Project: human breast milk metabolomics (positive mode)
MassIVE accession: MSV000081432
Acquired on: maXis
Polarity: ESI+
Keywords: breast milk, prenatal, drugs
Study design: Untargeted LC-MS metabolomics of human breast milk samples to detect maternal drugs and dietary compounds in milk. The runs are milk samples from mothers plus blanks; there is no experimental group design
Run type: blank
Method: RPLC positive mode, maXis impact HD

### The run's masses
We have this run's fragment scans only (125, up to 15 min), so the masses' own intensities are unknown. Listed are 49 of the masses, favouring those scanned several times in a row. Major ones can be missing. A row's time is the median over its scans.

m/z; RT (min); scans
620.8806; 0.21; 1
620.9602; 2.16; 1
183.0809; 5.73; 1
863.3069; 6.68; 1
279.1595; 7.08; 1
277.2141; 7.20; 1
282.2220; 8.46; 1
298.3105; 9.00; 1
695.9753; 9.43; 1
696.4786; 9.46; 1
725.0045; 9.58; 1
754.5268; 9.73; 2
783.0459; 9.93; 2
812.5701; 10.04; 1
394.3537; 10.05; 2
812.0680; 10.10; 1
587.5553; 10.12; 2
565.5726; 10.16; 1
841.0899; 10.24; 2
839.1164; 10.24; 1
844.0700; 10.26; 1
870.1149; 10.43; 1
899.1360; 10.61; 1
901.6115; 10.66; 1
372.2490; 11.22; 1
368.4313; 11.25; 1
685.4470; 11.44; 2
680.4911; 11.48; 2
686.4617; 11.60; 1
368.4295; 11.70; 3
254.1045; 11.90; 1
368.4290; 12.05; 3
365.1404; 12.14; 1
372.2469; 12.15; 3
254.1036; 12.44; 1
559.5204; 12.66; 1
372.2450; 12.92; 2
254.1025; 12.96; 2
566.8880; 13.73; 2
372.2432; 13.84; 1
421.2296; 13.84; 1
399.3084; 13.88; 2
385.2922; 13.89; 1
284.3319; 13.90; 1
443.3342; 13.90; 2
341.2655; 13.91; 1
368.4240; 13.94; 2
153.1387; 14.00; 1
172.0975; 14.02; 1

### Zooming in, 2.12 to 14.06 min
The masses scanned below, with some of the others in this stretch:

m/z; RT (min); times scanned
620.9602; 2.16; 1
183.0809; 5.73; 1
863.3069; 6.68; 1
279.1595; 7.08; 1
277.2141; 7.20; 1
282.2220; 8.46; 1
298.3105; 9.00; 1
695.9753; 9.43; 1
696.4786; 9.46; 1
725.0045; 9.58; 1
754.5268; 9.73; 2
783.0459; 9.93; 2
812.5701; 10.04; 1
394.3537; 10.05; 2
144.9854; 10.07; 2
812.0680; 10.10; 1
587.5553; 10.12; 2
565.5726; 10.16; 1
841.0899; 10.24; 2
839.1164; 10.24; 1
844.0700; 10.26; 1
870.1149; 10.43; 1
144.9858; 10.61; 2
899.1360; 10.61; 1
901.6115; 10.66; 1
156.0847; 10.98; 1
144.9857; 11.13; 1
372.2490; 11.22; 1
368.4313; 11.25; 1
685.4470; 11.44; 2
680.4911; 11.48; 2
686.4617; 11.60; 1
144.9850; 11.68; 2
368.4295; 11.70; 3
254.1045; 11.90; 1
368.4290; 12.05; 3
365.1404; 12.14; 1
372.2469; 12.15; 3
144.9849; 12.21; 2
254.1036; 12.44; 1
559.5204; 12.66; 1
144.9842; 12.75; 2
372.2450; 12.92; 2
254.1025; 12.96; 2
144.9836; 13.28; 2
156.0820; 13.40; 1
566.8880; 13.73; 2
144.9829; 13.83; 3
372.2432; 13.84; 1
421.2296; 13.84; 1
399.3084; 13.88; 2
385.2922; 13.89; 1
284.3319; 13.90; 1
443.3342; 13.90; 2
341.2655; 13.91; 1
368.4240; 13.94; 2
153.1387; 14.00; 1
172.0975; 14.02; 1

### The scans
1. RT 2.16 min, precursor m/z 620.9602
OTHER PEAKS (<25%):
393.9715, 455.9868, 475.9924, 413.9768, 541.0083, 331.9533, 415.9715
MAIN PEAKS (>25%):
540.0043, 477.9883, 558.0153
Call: Likely inorganic or metal-containing ion.

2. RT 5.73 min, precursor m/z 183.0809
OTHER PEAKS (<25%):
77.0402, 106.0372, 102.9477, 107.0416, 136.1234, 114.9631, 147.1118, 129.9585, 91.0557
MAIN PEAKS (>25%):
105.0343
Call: Tentatively Benzophenone, O=C(c1ccccc1)c1ccccc1 or a related isomer (C13H10O, [M+H]+). Some main peaks are unassigned, so the spectrum may be mixed.

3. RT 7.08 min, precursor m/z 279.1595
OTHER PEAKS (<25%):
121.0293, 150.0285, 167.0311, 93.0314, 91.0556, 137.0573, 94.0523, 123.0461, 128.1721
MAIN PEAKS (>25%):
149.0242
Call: Ion C16H23O4+, likely [M+H]+ of C16H22O4; structure open. Likely class: Benzene and substituted derivatives. A better scan would help confirm this.
Possible structures for C16H22O4 [M+H]+ (probability): Diisobutyl phthalate, CC(C)COC(=O)c1ccccc1C(=O)OCC(C)C 0.09; MEHP, CCCCC(CC)COC(=O)c1ccccc1C(=O)O 0.04; something else 0.87
Peak formulas, by exact mass: 121.0293 C7H5O2+; 149.0242 C8H5O3+

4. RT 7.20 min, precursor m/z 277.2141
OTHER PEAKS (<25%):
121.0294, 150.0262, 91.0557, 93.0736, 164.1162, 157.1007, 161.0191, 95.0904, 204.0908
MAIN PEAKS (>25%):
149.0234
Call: Tentative composition C18H29O2+. A better scan would help confirm this. Some main peaks are unassigned, so the spectrum may be mixed.

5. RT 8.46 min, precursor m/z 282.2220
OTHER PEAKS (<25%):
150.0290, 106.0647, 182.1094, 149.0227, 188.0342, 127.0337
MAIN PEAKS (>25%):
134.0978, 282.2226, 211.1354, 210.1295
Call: Tentative composition C20H28N+.
Possible structures for C20H27N [M+H]+ (probability): DBDPA, CC(C)(C)c1ccc(Nc2ccc(C(C)(C)C)cc2)cc1 0.41; N-phenyl-4-(2,4,4-trimethylpentan-2-yl)aniline, CC(C)(C)CC(C)(C)c1ccc(Nc2ccccc2)cc1 0.17; something else 0.42
Peak formulas, by exact mass: 106.0647 C7H8N+; 134.0978 C9H12N+; 210.1295 C15H16N+; 282.2226 precursor

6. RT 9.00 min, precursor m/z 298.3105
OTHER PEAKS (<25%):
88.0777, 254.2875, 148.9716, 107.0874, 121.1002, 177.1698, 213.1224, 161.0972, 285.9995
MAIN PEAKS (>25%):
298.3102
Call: Tentative composition C19H40NO+. A better scan would help confirm this.

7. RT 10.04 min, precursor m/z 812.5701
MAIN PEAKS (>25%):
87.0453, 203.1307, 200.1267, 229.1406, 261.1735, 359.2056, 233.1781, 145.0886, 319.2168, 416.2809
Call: Fragments with one fitting formula: 87.0453 C4H7O2+.

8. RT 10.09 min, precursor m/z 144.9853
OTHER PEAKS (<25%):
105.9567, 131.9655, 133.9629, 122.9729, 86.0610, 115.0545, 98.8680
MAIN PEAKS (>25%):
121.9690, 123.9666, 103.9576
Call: Likely inorganic or metal-containing ion.

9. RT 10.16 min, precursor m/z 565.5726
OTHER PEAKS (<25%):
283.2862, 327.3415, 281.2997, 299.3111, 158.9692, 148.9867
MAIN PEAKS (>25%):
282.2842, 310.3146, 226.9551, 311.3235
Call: Tentative composition C36H73N2O2+. A better scan would help confirm this. Some main peaks are unassigned, so the spectrum may be mixed.

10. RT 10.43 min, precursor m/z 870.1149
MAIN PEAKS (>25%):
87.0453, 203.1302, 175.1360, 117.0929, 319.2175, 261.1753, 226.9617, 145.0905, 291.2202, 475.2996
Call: Fragments with one fitting formula: 117.0929 C6H13O2+, 87.0453 C4H7O2+.

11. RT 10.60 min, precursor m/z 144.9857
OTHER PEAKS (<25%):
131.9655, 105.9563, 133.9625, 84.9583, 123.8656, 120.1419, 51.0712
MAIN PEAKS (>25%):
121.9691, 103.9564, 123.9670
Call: Likely inorganic or metal-containing ion.

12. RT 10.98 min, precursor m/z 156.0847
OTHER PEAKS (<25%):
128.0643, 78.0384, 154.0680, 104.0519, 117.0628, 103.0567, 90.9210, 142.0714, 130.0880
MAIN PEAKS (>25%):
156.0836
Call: Losses from the precursor: C6H6 to 78.0384. Ranked ion formulas (unconfirmed): C8H14NS+, score 0.50.

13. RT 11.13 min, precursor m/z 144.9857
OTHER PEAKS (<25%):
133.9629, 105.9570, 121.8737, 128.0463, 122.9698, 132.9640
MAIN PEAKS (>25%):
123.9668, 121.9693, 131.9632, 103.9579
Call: Likely inorganic or metal-containing ion.

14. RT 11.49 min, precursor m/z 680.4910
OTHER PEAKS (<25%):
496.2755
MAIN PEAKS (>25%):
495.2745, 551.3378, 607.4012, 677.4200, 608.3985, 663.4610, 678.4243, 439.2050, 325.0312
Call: Losses from the precursor: NH3 to 663.4610.

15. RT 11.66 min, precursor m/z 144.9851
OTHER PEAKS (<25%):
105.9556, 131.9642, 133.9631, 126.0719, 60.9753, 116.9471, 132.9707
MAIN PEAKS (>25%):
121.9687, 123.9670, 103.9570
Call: Likely inorganic or metal-containing ion.

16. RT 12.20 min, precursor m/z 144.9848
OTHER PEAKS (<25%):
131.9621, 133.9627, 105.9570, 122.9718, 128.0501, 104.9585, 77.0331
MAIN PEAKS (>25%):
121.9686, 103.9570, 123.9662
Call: Likely inorganic or metal-containing ion.

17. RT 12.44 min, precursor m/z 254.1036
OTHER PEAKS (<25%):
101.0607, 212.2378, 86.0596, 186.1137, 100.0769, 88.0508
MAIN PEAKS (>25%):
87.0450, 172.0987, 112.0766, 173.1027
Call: Ranked ion formulas (unconfirmed): C12H16NO5+, score 0.65. If C12H16NO5+: assigned ions: 172.0987 C8H14NO3+, 112.0766 C6H10NO+, 101.0607 C5H9O2+, 100.0769 C5H10NO+, 87.0450 C4H7O2+, 86.0596 C4H8NO+.

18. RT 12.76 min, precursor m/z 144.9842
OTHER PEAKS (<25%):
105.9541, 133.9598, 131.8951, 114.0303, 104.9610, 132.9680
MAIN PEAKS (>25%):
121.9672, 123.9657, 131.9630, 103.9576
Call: Likely inorganic or metal-containing ion.

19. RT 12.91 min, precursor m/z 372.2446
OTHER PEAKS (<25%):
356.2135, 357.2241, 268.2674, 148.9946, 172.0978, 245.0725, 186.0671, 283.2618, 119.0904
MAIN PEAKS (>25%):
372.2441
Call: Tentative composition C25H30N3+.

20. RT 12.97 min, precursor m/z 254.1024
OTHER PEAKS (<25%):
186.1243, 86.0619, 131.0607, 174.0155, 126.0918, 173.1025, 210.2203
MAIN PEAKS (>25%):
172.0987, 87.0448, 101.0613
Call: Ion C10H17NNaO5+, likely [M+Na]+ of C10H17NO5; structure open. A better scan would help confirm this.
Possible structures for C10H17NO5 [M+Na]+ (probability): 2-[acetyl(2-acetyloxyethyl)amino]ethyl acetate, CC(=O)OCCN(CCOC(C)=O)C(C)=O 0.37; something else 0.63
Peak formulas, by exact mass: 87.0448 C4H7O2+; 101.0613 C5H9O2+; 126.0918 C7H12NO+; 172.0987 C8H14NO3+

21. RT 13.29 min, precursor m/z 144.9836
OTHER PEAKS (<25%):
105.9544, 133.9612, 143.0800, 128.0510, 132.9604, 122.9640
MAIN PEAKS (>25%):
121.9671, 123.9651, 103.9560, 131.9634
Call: Likely inorganic or metal-containing ion.

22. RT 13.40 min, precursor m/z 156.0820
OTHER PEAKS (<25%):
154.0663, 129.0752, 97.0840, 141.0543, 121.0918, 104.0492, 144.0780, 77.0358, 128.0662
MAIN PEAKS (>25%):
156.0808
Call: Ion C11H10N+, likely [M+H]+ of C11H9N; structure open.

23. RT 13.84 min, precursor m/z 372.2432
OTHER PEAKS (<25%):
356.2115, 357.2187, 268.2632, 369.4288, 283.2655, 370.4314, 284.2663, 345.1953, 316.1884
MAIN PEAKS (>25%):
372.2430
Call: Tentative composition C25H30N3+.

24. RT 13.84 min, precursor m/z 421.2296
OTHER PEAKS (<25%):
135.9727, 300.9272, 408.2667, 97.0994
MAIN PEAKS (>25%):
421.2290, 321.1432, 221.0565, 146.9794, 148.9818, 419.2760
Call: Tentatively Tri(butoxyethyl)phosphate, CCCCOCCOP(=O)(OCCOCCCC)OCCOCCCC (C18H39O7P, [M+Na]+). Some main peaks are unassigned, so the spectrum may be mixed.

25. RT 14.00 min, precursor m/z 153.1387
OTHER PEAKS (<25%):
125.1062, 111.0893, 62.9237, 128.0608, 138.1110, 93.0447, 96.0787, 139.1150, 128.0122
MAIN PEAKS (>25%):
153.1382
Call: Ion formula C9H17N2+; adduct and structure open.

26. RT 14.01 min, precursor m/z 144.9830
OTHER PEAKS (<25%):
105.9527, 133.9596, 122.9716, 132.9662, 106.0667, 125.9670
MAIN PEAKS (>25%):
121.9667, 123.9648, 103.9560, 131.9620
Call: Likely inorganic or metal-containing ion.

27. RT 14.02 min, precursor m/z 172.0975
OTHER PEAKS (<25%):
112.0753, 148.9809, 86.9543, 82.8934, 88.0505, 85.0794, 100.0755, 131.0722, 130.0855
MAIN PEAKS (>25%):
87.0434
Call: Ion C8H14NO3+, likely [M+H]+ of C8H13NO3; structure open.
Peak formulas, by exact mass: 87.0434 C4H7O2+; 100.0755 C5H10NO+; 112.0753 C6H10NO+; 130.0855 C6H12NO2+; 131.0722 C6H11O3+

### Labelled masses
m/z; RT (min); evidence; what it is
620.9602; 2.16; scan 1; probably an inorganic or metal-containing ion
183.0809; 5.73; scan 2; tentatively Benzophenone or an isomer, C13H10O [M+H]+ (the spectrum may be mixed), usually a lab contaminant
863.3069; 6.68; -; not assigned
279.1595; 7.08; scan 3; probably C16H22O4 [M+H]+
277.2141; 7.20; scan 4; tentatively C18H29O2+ (the spectrum may be mixed)
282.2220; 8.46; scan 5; tentatively C20H28N+
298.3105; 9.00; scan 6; tentatively C19H40NO+
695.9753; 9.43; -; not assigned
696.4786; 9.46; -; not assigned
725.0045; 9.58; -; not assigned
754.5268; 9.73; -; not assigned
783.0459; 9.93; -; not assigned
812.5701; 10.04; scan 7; not assigned
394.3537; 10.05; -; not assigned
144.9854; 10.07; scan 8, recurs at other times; probably an inorganic or metal-containing ion (perhaps background, or a peak's tail)
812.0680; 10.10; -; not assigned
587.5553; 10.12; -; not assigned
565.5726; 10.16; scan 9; tentatively C36H73N2O2+ (the spectrum may be mixed)
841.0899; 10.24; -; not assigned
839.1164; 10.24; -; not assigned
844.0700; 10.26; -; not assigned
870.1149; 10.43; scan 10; not assigned
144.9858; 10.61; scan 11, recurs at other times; probably an inorganic or metal-containing ion (perhaps background, or a peak's tail)
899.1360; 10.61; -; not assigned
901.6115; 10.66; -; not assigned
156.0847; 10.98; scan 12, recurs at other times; not assigned (perhaps background, or a peak's tail)
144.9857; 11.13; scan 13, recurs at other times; probably an inorganic or metal-containing ion (perhaps background, or a peak's tail)
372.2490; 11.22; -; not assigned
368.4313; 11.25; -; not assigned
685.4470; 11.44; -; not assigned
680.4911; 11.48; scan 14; not assigned
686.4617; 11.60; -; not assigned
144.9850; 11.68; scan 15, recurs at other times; probably an inorganic or metal-containing ion (perhaps background, or a peak's tail)
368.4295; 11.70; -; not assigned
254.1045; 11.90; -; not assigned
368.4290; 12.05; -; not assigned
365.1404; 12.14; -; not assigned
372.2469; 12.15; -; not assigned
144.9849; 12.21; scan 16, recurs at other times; probably an inorganic or metal-containing ion (perhaps background, or a peak's tail)
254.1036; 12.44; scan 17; not assigned
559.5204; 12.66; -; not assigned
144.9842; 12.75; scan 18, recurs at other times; probably an inorganic or metal-containing ion (perhaps background, or a peak's tail)
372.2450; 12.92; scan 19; tentatively C25H30N3+
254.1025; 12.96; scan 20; probably C10H17NO5 [M+Na]+
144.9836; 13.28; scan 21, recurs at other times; probably an inorganic or metal-containing ion (perhaps background, or a peak's tail)
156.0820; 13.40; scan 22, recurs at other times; probably C11H9N [M+H]+ (perhaps background, or a peak's tail)
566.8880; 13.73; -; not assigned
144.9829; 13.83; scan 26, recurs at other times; probably an inorganic or metal-containing ion (perhaps background, or a peak's tail)
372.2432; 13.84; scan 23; tentatively C25H30N3+
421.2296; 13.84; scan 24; tentatively Tri(butoxyethyl)phosphate, C18H39O7P [M+Na]+ (the spectrum may be mixed), usually a lab contaminant
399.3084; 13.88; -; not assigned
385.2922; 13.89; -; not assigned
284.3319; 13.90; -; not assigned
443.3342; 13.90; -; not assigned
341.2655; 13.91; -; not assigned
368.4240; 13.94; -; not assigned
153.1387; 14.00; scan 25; probably C9H17N2+
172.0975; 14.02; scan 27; probably C8H13NO3 [M+H]+